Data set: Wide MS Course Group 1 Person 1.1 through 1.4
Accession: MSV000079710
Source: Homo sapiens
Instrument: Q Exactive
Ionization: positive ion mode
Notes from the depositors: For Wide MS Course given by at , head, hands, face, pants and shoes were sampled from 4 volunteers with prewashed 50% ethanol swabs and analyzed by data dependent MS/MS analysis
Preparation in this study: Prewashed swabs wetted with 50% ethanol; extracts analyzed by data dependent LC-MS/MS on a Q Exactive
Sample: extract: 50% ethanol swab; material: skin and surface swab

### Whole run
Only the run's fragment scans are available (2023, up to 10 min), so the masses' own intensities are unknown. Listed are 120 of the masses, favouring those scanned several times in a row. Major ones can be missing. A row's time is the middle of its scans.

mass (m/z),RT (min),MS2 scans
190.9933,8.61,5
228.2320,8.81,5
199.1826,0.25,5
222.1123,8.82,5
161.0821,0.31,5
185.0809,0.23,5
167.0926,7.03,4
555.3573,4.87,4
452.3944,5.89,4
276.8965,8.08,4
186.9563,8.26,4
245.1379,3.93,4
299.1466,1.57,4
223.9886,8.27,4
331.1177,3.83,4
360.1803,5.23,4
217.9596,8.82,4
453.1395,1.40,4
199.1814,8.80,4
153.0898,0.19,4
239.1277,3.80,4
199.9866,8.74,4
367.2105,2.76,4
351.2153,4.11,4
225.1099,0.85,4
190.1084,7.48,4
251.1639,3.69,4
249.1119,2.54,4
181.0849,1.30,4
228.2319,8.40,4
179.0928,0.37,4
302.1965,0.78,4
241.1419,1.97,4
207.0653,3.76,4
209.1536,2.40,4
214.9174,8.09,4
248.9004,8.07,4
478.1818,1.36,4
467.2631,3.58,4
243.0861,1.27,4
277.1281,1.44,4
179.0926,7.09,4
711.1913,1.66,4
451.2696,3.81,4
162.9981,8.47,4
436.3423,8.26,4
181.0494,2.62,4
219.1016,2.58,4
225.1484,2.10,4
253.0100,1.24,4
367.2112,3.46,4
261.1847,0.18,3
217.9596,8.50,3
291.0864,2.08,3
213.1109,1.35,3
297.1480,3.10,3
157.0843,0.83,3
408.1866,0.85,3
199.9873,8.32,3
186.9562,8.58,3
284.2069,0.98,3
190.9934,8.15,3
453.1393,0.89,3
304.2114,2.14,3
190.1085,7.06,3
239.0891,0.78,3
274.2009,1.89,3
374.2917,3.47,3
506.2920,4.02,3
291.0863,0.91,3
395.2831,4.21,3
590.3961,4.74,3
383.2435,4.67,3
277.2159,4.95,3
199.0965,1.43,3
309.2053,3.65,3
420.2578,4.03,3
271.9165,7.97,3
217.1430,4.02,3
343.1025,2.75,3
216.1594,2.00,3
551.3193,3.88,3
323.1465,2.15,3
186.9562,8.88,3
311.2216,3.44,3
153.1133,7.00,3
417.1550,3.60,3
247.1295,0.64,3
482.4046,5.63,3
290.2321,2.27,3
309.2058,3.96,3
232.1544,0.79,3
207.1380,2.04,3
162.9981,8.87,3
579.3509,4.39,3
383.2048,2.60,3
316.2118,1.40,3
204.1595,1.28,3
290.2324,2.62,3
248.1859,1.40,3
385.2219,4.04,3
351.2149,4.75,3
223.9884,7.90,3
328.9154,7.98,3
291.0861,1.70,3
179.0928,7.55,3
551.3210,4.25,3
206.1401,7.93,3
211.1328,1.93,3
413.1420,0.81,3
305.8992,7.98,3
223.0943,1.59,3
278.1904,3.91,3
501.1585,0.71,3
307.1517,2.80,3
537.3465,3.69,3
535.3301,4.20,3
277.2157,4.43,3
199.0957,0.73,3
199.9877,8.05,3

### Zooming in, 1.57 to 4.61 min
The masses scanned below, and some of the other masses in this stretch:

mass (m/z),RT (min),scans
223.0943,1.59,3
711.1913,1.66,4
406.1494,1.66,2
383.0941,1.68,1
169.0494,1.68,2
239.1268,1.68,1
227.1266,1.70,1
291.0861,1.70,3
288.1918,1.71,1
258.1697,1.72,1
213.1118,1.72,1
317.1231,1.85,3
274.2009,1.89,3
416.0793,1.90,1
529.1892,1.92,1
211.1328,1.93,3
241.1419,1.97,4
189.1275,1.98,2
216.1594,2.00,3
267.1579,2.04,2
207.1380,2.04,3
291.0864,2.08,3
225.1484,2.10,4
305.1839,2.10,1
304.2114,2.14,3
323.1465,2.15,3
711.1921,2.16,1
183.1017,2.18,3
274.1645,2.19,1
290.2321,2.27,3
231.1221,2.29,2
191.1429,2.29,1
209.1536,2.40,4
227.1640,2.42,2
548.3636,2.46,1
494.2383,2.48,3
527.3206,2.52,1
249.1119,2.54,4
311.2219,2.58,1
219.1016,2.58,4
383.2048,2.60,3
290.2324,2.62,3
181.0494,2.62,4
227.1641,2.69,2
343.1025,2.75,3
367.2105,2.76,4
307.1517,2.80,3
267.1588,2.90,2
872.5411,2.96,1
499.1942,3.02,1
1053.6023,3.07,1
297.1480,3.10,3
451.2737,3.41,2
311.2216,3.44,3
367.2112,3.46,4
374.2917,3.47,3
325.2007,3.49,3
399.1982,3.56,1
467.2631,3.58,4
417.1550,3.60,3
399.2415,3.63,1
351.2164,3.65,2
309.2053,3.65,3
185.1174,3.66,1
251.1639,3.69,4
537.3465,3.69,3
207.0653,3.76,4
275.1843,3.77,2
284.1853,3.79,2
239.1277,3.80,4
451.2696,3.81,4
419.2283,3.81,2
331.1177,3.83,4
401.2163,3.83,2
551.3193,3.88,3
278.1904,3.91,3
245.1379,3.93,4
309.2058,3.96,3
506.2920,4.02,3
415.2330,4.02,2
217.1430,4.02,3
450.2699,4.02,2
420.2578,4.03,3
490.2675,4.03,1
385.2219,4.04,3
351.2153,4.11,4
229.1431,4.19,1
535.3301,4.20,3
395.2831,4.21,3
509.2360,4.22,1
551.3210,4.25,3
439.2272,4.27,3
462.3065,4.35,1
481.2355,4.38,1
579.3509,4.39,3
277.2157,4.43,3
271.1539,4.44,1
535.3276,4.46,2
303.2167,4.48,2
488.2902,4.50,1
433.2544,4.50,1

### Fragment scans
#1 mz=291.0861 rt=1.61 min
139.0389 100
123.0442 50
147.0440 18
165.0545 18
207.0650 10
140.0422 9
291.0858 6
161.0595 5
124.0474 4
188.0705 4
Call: C15H14O6, seen as [M+H]+. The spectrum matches epicatechin, Oc1cc(O)c2c(c1)OC(c1ccc(O)c(O)c1)C(O)C2 (MSI level 2). Could also be 3`,4,4`,5,7-Pentahydroxyflavan (Oc1cc(O)c2c(c1)OC(c1ccc(O)c(O)c1)CC2O).
Annotated peaks:
  123.0442 C7H7O2+ (loss of C8H8O4)
  139.0389 C7H7O3+ (loss of C8H8O3)
  147.0440 C9H7O2+ (loss of C6H8O4)
  161.0595 C10H9O2+ (loss of C5H6O4)
  165.0545 C9H9O3+ (loss of C6H6O3)
  207.0650 C11H11O4+ (loss of C4H4O2)
  291.0858 precursor

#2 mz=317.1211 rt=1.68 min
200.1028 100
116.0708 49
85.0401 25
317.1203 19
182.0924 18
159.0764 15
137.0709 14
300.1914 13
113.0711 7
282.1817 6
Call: Small ions: 159.0764 C6H11N2O3+, 137.0709 C7H9N2O+, 116.0708 C5H10NO2+, 113.0711 C5H9N2O+, 85.0401 C3H5N2O+.

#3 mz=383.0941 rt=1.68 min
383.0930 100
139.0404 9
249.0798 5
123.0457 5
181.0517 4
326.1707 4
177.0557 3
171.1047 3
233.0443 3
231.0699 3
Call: Formula candidates: C16H20ClN4O3S+, score 0.09.

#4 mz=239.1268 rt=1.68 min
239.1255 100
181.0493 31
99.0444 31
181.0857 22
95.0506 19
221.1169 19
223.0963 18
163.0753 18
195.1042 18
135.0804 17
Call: Neutral losses: H2O to 221.1169. Formula candidates: C13H19O4+, score 0.58. The first would be C13H18O4 as [M+H]+. If C13H19O4+: fragments: 223.0963 C12H15O4+, 221.1169 C13H17O3+, 181.0857 C10H13O3+, 181.0493 C9H9O4+, 163.0753 C10H11O2+, 99.0444 C5H7O2+.

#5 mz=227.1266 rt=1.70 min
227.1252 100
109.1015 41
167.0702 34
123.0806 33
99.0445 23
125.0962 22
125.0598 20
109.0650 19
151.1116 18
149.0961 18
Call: Small ions: 151.1116 C10H15O+, 149.0961 C10H13O+, 125.0598 C7H9O2+, 109.1015 C8H13+, 109.0650 C7H9O+, 99.0445 C5H7O2+.

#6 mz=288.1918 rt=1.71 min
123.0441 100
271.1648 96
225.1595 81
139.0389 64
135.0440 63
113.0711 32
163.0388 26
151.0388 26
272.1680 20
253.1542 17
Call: Likely formula C13H25N3O4 ([M+H]+, ion C13H26N3O4+). (p = 0.87).
Annotated peaks:
  113.0711 C5H9N2O+ (loss of C8H17NO3)
  123.0441 C7H7O2+
  135.0440 C8H7O2+
  139.0389 C7H7O3+
  151.0388 C8H7O3+
  225.1595 C12H21N2O2+ (loss of CH5NO2)
  253.1542 C13H21N2O3+ (loss of H2O + NH3)
  271.1648 C13H23N2O4+ (loss of NH3)
Possible structures for C13H25N3O4 [M+H]+ (probability):
  Citrulline-C7:0, CCCCCCC(=O)NC(CCCNC(N)=O)C(=O)O (in silico) (0.10)
  other (0.90)

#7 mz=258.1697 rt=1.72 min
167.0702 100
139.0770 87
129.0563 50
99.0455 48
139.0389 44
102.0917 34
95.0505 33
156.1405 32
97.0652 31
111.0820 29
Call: Best ion formula, uncertain: C13H24NO4+. This scan alone may not settle the call.

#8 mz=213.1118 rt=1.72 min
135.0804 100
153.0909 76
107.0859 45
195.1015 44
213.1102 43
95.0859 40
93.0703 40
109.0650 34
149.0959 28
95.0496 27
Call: Ion formula C11H17O4+; adduct and structure open. This scan alone may not settle the call. (p = 0.98).
Annotated peaks:
  93.0703 C7H9+ (loss of C4H8O4)
  95.0496 C6H7O+ (loss of C5H10O3)
  95.0859 C7H11+ (loss of C4H6O4)
  107.0859 C8H11+ (loss of C3H6O4)
  109.0650 C7H9O+ (loss of C4H8O3)
  149.0959 C10H13O+ (loss of CH2O2 + H2O)
  153.0909 C9H13O2+ (loss of C2H4O2)
  195.1015 C11H15O3+ (loss of H2O)
  213.1102 precursor

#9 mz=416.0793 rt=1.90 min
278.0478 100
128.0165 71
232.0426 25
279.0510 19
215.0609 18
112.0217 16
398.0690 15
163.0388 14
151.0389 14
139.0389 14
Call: Neutral losses: H2O to 398.0690. Formula candidates: C20H18NO7S+, score 0.86. If C20H18NO7S+: fragments: 398.0690 C20H16NO6S+, 278.0478 C13H12NO4S+, 232.0426 C12H10NO2S+, 163.0388 C9H7O3+, 151.0389 C8H7O3+, 139.0389 C7H7O3+, 128.0165 C5H6NOS+, 112.0217 C5H6NS+.

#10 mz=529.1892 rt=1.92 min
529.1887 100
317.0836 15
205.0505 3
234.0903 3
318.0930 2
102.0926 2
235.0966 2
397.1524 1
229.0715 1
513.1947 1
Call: Likely formula C22H34O13 ([M+Na]+, ion C22H34NaO13+). This scan alone may not settle the call. (p = 0.90).
Annotated peaks:
  205.0505 C11H9O4+
  229.0715 C10H13O6+
  235.0966 C13H15O4+
  317.0836 C11H18NaO9+
  529.1887 precursor

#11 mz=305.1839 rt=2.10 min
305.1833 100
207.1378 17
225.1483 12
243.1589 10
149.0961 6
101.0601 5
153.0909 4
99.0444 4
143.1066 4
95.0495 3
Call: Best ion formula, uncertain: C15H26N2NaO3+. This ion alone may not settle the call. (p = 0.78).
Annotated peaks:
  95.0495 C6H7O+
  99.0444 C5H7O2+
  101.0601 C5H9O2+
  143.1066 C8H15O2+ (loss of C7H11N2NaO)
  149.0961 C10H13O+ (loss of C5H13N2NaO2)
  153.0909 C9H13O2+ (loss of C6H13N2NaO)
  207.1378 C13H19O2+ (loss of C2H7N2NaO)
  225.1483 C13H21O3+ (loss of C2H5N2Na)
  243.1589 C14H22NNaO+•
  305.1833 precursor

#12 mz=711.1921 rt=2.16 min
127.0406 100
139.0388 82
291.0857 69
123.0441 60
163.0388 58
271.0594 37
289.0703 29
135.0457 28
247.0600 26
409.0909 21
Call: Likely formula C35H34O16 ([M+H]+, ion C35H35O16+). (p = 0.97).
Annotated peaks:
  123.0441 C7H7O2+
  139.0388 C7H7O3+
  163.0388 C9H7O3+
  247.0600 C13H11O5+
  271.0594 C15H11O5+
  289.0703 C15H13O6+
  291.0857 C15H15O6+
  409.0909 C22H17O8+
Possible structures for C35H34O16 [M+H]+ (probability):
  Oc1cc(O)c2c(c1)OC(c1ccc(O)c(O)c1)C(OC1OCC(O)C(O)C1O)C2c1c(O)cc(O)c2c1OC(c1ccc(O)c(O)c1)C(O)C2 (in silico) (0.16)
  Oc1cc(O)c2c(c1)OC(c1ccc(O)c(O)c1)C(O)C2c1c(OC2OCC(O)C(O)C2O)cc(O)c2c1OC(c1ccc(O)c(O)c1)C(O)C2 (0.06)
  other (0.78)

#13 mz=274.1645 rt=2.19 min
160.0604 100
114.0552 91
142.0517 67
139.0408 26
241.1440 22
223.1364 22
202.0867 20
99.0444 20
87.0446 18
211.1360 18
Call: Ion formula C13H24NO5+; adduct and structure open. This scan alone may not settle the call.

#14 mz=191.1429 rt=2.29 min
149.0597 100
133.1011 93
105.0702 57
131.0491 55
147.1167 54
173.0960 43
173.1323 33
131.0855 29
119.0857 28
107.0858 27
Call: Ion formula C13H19O+; adduct and structure open. (p = 1.00).
Annotated peaks:
  105.0702 C8H9+ (loss of C5H10O)
  107.0858 C8H11+ (loss of C5H8O)
  119.0857 C9H11+ (loss of C4H8O)
  131.0855 C10H11+ (loss of C3H8O)
  133.1011 C10H13+ (loss of C3H6O)
  147.1167 C11H15+ (loss of C2H4O)
  173.1323 C13H17+ (loss of H2O)
Possible structures for C13H18O [M+H]+ (probability):
  4-[(E)-but-2-enylidene]-3,5,5-trimethylcyclohex-2-en-1-one, CC=CC=C1C(C)=CC(=O)CC1(C)C (0.12)
  4-(6,6-dimethyl-2-bicyclo[3.1.1]hept-2-enyl)but-3-en-2-one, CC(=O)C=CC1=CCC2CC1C2(C)C (0.08)
  other (0.80)

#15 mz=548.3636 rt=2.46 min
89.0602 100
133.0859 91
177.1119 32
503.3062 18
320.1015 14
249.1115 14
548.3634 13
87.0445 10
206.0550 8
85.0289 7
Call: Likely formula C24H50O12 ([M+NH4]+, ion C24H54NO12+). (p = 0.90).
Annotated peaks:
  85.0289 C4H5O2+
  87.0445 C4H7O2+
  89.0602 C4H9O2+
  133.0859 C6H13O3+
  177.1119 C8H17O4+
  249.1115 C14H17O4+
  503.3062 C22H47O12+ (loss of C2H7N)
  548.3634 precursor
Possible structures for C24H50O12 [M+NH4]+ (probability):
  CCOCCOCCOCCOCCOCCOCCOCCOCCOCCOCCOCCO (in silico) (0.13)
  other (0.87)

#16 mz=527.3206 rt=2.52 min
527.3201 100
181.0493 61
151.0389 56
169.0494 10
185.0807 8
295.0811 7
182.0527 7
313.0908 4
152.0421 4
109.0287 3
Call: Small ions: 109.0287 C6H5O2+.

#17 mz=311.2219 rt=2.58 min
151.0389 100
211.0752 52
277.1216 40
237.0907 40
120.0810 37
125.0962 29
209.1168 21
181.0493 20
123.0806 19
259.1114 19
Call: Small ions: 120.0810 C8H10N+.

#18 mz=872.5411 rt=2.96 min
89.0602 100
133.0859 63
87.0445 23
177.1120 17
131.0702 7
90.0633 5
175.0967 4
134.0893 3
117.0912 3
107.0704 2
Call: Likely OCCOCCOCCOCCOCCOCCOCCOCCOCCOCCOCCOCCOCCOCCOCCOCCOCCOCCOCCO (C38H78O20, [M+NH4]+). (p = 0.73). Class: Organooxygen compounds.
Annotated peaks:
  87.0445 C4H7O2+
  89.0602 C4H9O2+ from *CCOCCO
  131.0702 C6H11O3+
  133.0859 C6H13O3+ from *CCOCCOCCO
  177.1120 C8H17O4+ from *CCOCCOCCOCCO
Possible structures for C38H78O20 [M+NH4]+ (probability):
  OCCOCCOCCOCCOCCOCCOCCOCCOCCOCCOCCOCCOCCOCCOCCOCCOCCOCCOCCO (0.73)
  other (0.27)

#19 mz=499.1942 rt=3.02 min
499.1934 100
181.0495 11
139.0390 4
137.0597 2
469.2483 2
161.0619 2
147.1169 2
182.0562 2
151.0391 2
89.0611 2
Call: Likely formula C25H32O9 ([M+Na]+, ion C25H32NaO9+). This ion alone may not settle the call. (p = 0.87).
Annotated peaks:
  137.0597 C8H9O2+
  139.0390 C7H7O3+
  147.1169 C11H15+
  151.0391 C8H7O3+
  181.0495 C9H9O4+
  499.1934 precursor

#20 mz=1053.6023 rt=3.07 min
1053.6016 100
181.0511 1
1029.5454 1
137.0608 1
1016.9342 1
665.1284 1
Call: Best ion formula, uncertain: C48H93O24+. This ion alone may not settle the call.

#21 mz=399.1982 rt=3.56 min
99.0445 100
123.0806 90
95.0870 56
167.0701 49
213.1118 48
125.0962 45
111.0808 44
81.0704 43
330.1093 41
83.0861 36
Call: Small ions: 111.0808 C7H11O+, 99.0445 C5H7O2+, 83.0861 C6H11+, 81.0704 C6H9+.

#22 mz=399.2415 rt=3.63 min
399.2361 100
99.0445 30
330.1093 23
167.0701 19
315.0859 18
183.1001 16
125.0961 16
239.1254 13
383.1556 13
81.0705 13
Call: Small ions: 99.0445 C5H7O2+, 81.0705 C6H9+.

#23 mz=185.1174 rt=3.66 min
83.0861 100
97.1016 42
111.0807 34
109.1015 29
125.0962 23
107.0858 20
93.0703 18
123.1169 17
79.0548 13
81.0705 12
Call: Tentatively COC(=O)CCCCCCCC(=O)O (C10H18O4, [M+H-H2O]+). (p = 0.55).
Annotated peaks:
  79.0548 C6H7+ (loss of C4H10O3)
  81.0705 C6H9+ (loss of C4H8O3)
  83.0861 C6H11+ (loss of C4H6O3)
  93.0703 C7H9+ (loss of C3H8O3)
  97.1016 C7H13+ (loss of C3H4O3)
  107.0858 C8H11+ (loss of C2H6O3)
  109.1015 C8H13+ (loss of C2H4O3)
  111.0807 C7H11O+ (loss of C3H6O2)
  123.1169 C9H15+ (loss of CH2O3)
Possible structures for C10H18O4 [M+H-H2O]+ (probability):
  COC(=O)CCCCCCCC(=O)O (0.55)
  Sebacic acid, O=C(O)CCCCCCCCC(=O)O (0.06)
  other (0.39)

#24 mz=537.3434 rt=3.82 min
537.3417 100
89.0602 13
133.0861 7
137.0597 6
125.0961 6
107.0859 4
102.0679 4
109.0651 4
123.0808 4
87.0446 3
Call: Small ions: 133.0861 C6H13O3+, 109.0651 C7H9O+, 107.0859 C8H11+, 89.0602 C4H9O2+, 87.0446 C4H7O2+.

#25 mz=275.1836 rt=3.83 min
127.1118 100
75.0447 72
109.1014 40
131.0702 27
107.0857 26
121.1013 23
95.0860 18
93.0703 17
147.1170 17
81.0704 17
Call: Small ions: 147.1170 C11H15+, 131.0702 C6H11O3+, 127.1118 C8H15O+, 109.1014 C8H13+, 107.0857 C8H11+, 95.0860 C7H11+, 93.0703 C7H9+, 81.0704 C6H9+, 75.0447 C3H7O2+.

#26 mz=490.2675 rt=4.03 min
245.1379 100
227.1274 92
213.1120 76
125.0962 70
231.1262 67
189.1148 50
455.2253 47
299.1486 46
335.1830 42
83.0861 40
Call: Small ions: 83.0861 C6H11+.

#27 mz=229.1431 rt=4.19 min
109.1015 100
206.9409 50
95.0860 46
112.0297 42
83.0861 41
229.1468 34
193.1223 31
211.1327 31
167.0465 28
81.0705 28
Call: Best ion formula, uncertain: C12H21O4+. (p = 0.88).
Annotated peaks:
  81.0705 C6H9+ (loss of C6H12O4)
  83.0861 C6H11+ (loss of C6H10O4)
  95.0860 C7H11+ (loss of C5H10O4)
  109.1015 C8H13+ (loss of C4H8O4)
  193.1223 C12H17O2+ (loss of 2 H2O)
  211.1327 C12H19O3+ (loss of H2O)

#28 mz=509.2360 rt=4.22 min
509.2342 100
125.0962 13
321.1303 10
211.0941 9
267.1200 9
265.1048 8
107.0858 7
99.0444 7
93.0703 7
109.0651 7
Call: Small ions: 109.0651 C7H9O+, 107.0858 C8H11+, 99.0444 C5H7O2+, 93.0703 C7H9+. Formula candidates: C24H38NaO10+, score 0.26. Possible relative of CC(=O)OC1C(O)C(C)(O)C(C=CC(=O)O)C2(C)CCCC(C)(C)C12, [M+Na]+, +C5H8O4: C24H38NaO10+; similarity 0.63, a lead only.

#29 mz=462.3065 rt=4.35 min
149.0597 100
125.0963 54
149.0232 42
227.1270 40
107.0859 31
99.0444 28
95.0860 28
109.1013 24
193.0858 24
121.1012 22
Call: Best ion formula, uncertain: C23H44NO8+. This ion alone may not settle the call. (p = 0.51).
Annotated peaks:
  95.0860 C7H11+
  99.0444 C5H7O2+
  107.0859 C8H11+
  109.1013 C8H13+
  149.0232 C8H5O3+
  149.0597 C9H9O2+
  193.0858 C11H13O3+
  227.1270 C12H19O4+

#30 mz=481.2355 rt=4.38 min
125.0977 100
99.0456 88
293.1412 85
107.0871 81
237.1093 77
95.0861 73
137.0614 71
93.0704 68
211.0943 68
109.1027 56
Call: Small ions: 95.0861 C7H11+, 93.0704 C7H9+.

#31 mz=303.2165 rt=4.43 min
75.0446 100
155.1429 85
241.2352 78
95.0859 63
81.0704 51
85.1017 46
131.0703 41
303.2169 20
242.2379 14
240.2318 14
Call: Best ion formula, uncertain: C16H31O5+. (p = 0.63).
Annotated peaks:
  75.0446 C3H7O2+
  81.0704 C6H9+
  85.1017 C6H13+
  95.0859 C7H11+
  131.0703 C6H11O3+ (loss of C10H20O2)
  155.1429 C10H19O+ (loss of C6H12O4)
  303.2169 precursor

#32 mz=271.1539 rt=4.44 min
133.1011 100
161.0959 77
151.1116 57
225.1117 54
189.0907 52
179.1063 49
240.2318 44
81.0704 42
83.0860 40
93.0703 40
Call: A weak lead: FA 12:3;O3 ethyl ester, C14H22O5, [M+H]+. (p = 0.51).
Annotated peaks:
  81.0704 C6H9+ (loss of C8H14O5)
  83.0860 C6H11+ (loss of C8H12O5)
  93.0703 C7H9+ (loss of C7H14O5)
  133.1011 C10H13+ (loss of C4H10O5)
  151.1116 C10H15O+ (loss of C4H8O4)
  161.0959 C11H13O+
  179.1063 C11H15O2+ (loss of C3H8O3)
  189.0907 C12H13O2+
  225.1117 C12H17O4+ (loss of C2H6O)

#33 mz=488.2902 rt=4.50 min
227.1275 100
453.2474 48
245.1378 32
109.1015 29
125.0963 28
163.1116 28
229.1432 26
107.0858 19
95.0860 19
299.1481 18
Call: Small ions: 163.1116 C11H15O+, 109.1015 C8H13+, 107.0858 C8H11+, 95.0860 C7H11+.

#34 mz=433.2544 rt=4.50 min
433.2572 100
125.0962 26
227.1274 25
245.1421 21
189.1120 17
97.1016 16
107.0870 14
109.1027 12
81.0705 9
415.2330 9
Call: Small ions: 97.1016 C7H13+, 81.0705 C6H9+.

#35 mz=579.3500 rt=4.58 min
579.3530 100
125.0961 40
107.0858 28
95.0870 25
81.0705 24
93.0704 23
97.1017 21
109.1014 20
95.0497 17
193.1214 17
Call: Small ions: 109.1014 C8H13+, 107.0858 C8H11+, 97.1017 C7H13+, 95.0497 C6H7O+, 93.0704 C7H9+, 81.0705 C6H9+.

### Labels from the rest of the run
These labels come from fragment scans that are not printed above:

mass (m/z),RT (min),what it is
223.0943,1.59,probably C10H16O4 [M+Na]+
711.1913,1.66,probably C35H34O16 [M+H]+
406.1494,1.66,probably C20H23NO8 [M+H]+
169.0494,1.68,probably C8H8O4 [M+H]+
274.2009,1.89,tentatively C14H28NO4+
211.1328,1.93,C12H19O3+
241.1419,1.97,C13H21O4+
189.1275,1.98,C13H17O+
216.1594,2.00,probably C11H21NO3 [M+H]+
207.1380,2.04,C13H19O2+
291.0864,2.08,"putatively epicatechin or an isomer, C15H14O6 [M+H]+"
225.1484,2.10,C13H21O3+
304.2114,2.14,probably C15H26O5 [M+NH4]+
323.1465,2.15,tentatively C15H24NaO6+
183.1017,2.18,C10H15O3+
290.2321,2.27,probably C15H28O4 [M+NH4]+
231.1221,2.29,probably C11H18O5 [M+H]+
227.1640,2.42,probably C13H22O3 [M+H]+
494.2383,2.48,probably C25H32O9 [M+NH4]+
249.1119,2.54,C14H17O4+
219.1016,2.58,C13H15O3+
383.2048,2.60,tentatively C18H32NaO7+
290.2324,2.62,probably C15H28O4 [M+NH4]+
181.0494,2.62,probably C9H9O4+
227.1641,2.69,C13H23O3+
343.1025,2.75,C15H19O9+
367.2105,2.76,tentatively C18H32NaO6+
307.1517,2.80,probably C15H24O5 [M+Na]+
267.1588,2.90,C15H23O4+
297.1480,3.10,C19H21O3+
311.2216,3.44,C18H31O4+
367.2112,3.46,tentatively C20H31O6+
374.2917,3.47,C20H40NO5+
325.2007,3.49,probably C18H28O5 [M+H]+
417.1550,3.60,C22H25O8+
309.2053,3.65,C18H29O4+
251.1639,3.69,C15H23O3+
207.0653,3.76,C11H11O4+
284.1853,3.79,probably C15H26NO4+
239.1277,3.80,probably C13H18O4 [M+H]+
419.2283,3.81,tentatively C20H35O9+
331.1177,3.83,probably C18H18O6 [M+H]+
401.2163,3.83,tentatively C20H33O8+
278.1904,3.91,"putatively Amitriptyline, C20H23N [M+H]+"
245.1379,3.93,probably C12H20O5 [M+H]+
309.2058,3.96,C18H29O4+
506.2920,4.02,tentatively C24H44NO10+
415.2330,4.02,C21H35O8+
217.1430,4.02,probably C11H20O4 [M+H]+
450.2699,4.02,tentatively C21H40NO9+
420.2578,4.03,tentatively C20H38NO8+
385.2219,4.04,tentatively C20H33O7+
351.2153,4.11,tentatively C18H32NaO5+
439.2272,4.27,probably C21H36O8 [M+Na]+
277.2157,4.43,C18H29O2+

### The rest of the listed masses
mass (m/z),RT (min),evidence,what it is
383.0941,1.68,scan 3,unlabelled
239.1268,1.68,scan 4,unlabelled
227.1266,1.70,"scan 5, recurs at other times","unlabelled (perhaps background, or a peak's tail)"
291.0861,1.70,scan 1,"putatively epicatechin or an isomer, C15H14O6 [M+H]+"
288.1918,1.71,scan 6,probably C13H25N3O4 [M+H]+
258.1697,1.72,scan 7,tentatively C13H24NO4+
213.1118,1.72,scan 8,probably C11H17O4+
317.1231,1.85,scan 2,unlabelled
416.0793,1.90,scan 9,unlabelled
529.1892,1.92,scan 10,probably C22H34O13 [M+Na]+
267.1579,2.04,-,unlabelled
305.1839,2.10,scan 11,tentatively C15H26N2NaO3+
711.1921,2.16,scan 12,probably C35H34O16 [M+H]+
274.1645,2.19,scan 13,probably C13H24NO5+
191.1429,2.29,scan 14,C13H19O+
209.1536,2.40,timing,probably [M+H-H2O]+ of the molecule that gives 227.1640 (C13H22O3)
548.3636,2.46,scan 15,"probably C24H50O12 [M+NH4]+, in a PEG-type series, so probably a contaminant"
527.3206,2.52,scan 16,unlabelled
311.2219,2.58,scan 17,unlabelled
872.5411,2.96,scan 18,"likely OCCOCCOCCOCCOCCOCCOCCOCCOCCOCCOCCOCCOCCOCCOCCOCCOCCOCCOCCO, C38H78O20 [M+NH4]+, usually a lab contaminant"
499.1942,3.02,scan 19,probably C25H32O9 [M+Na]+
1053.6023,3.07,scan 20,tentatively C48H93O24+
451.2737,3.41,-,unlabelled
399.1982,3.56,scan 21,unlabelled
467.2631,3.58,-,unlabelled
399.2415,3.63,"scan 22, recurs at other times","unlabelled (perhaps background, or a peak's tail)"
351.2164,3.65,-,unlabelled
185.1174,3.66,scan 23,"tentatively COC(=O)CCCCCCCC(=O)O, C10H18O4 [M+H-H2O]+"
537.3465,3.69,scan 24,unlabelled
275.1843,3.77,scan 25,unlabelled
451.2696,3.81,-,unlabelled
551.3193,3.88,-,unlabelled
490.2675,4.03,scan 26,unlabelled
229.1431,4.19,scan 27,tentatively C12H21O4+
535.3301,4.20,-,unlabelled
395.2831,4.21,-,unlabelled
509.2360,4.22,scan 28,unlabelled
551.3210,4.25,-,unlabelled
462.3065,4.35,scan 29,tentatively C23H44NO8+
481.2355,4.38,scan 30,unlabelled
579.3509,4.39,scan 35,unlabelled
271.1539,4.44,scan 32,"tentatively FA 12:3;O3 ethyl ester, C14H22O5 [M+H]+"
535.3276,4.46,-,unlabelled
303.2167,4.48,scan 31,tentatively C16H31O5+
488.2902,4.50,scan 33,unlabelled
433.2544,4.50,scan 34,unlabelled

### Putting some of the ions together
- At 2.42 min, 2 masses probably come from one molecule, C13H22O3: 227.1640 [M+H]+ and 209.1536 [M+H-H2O]+.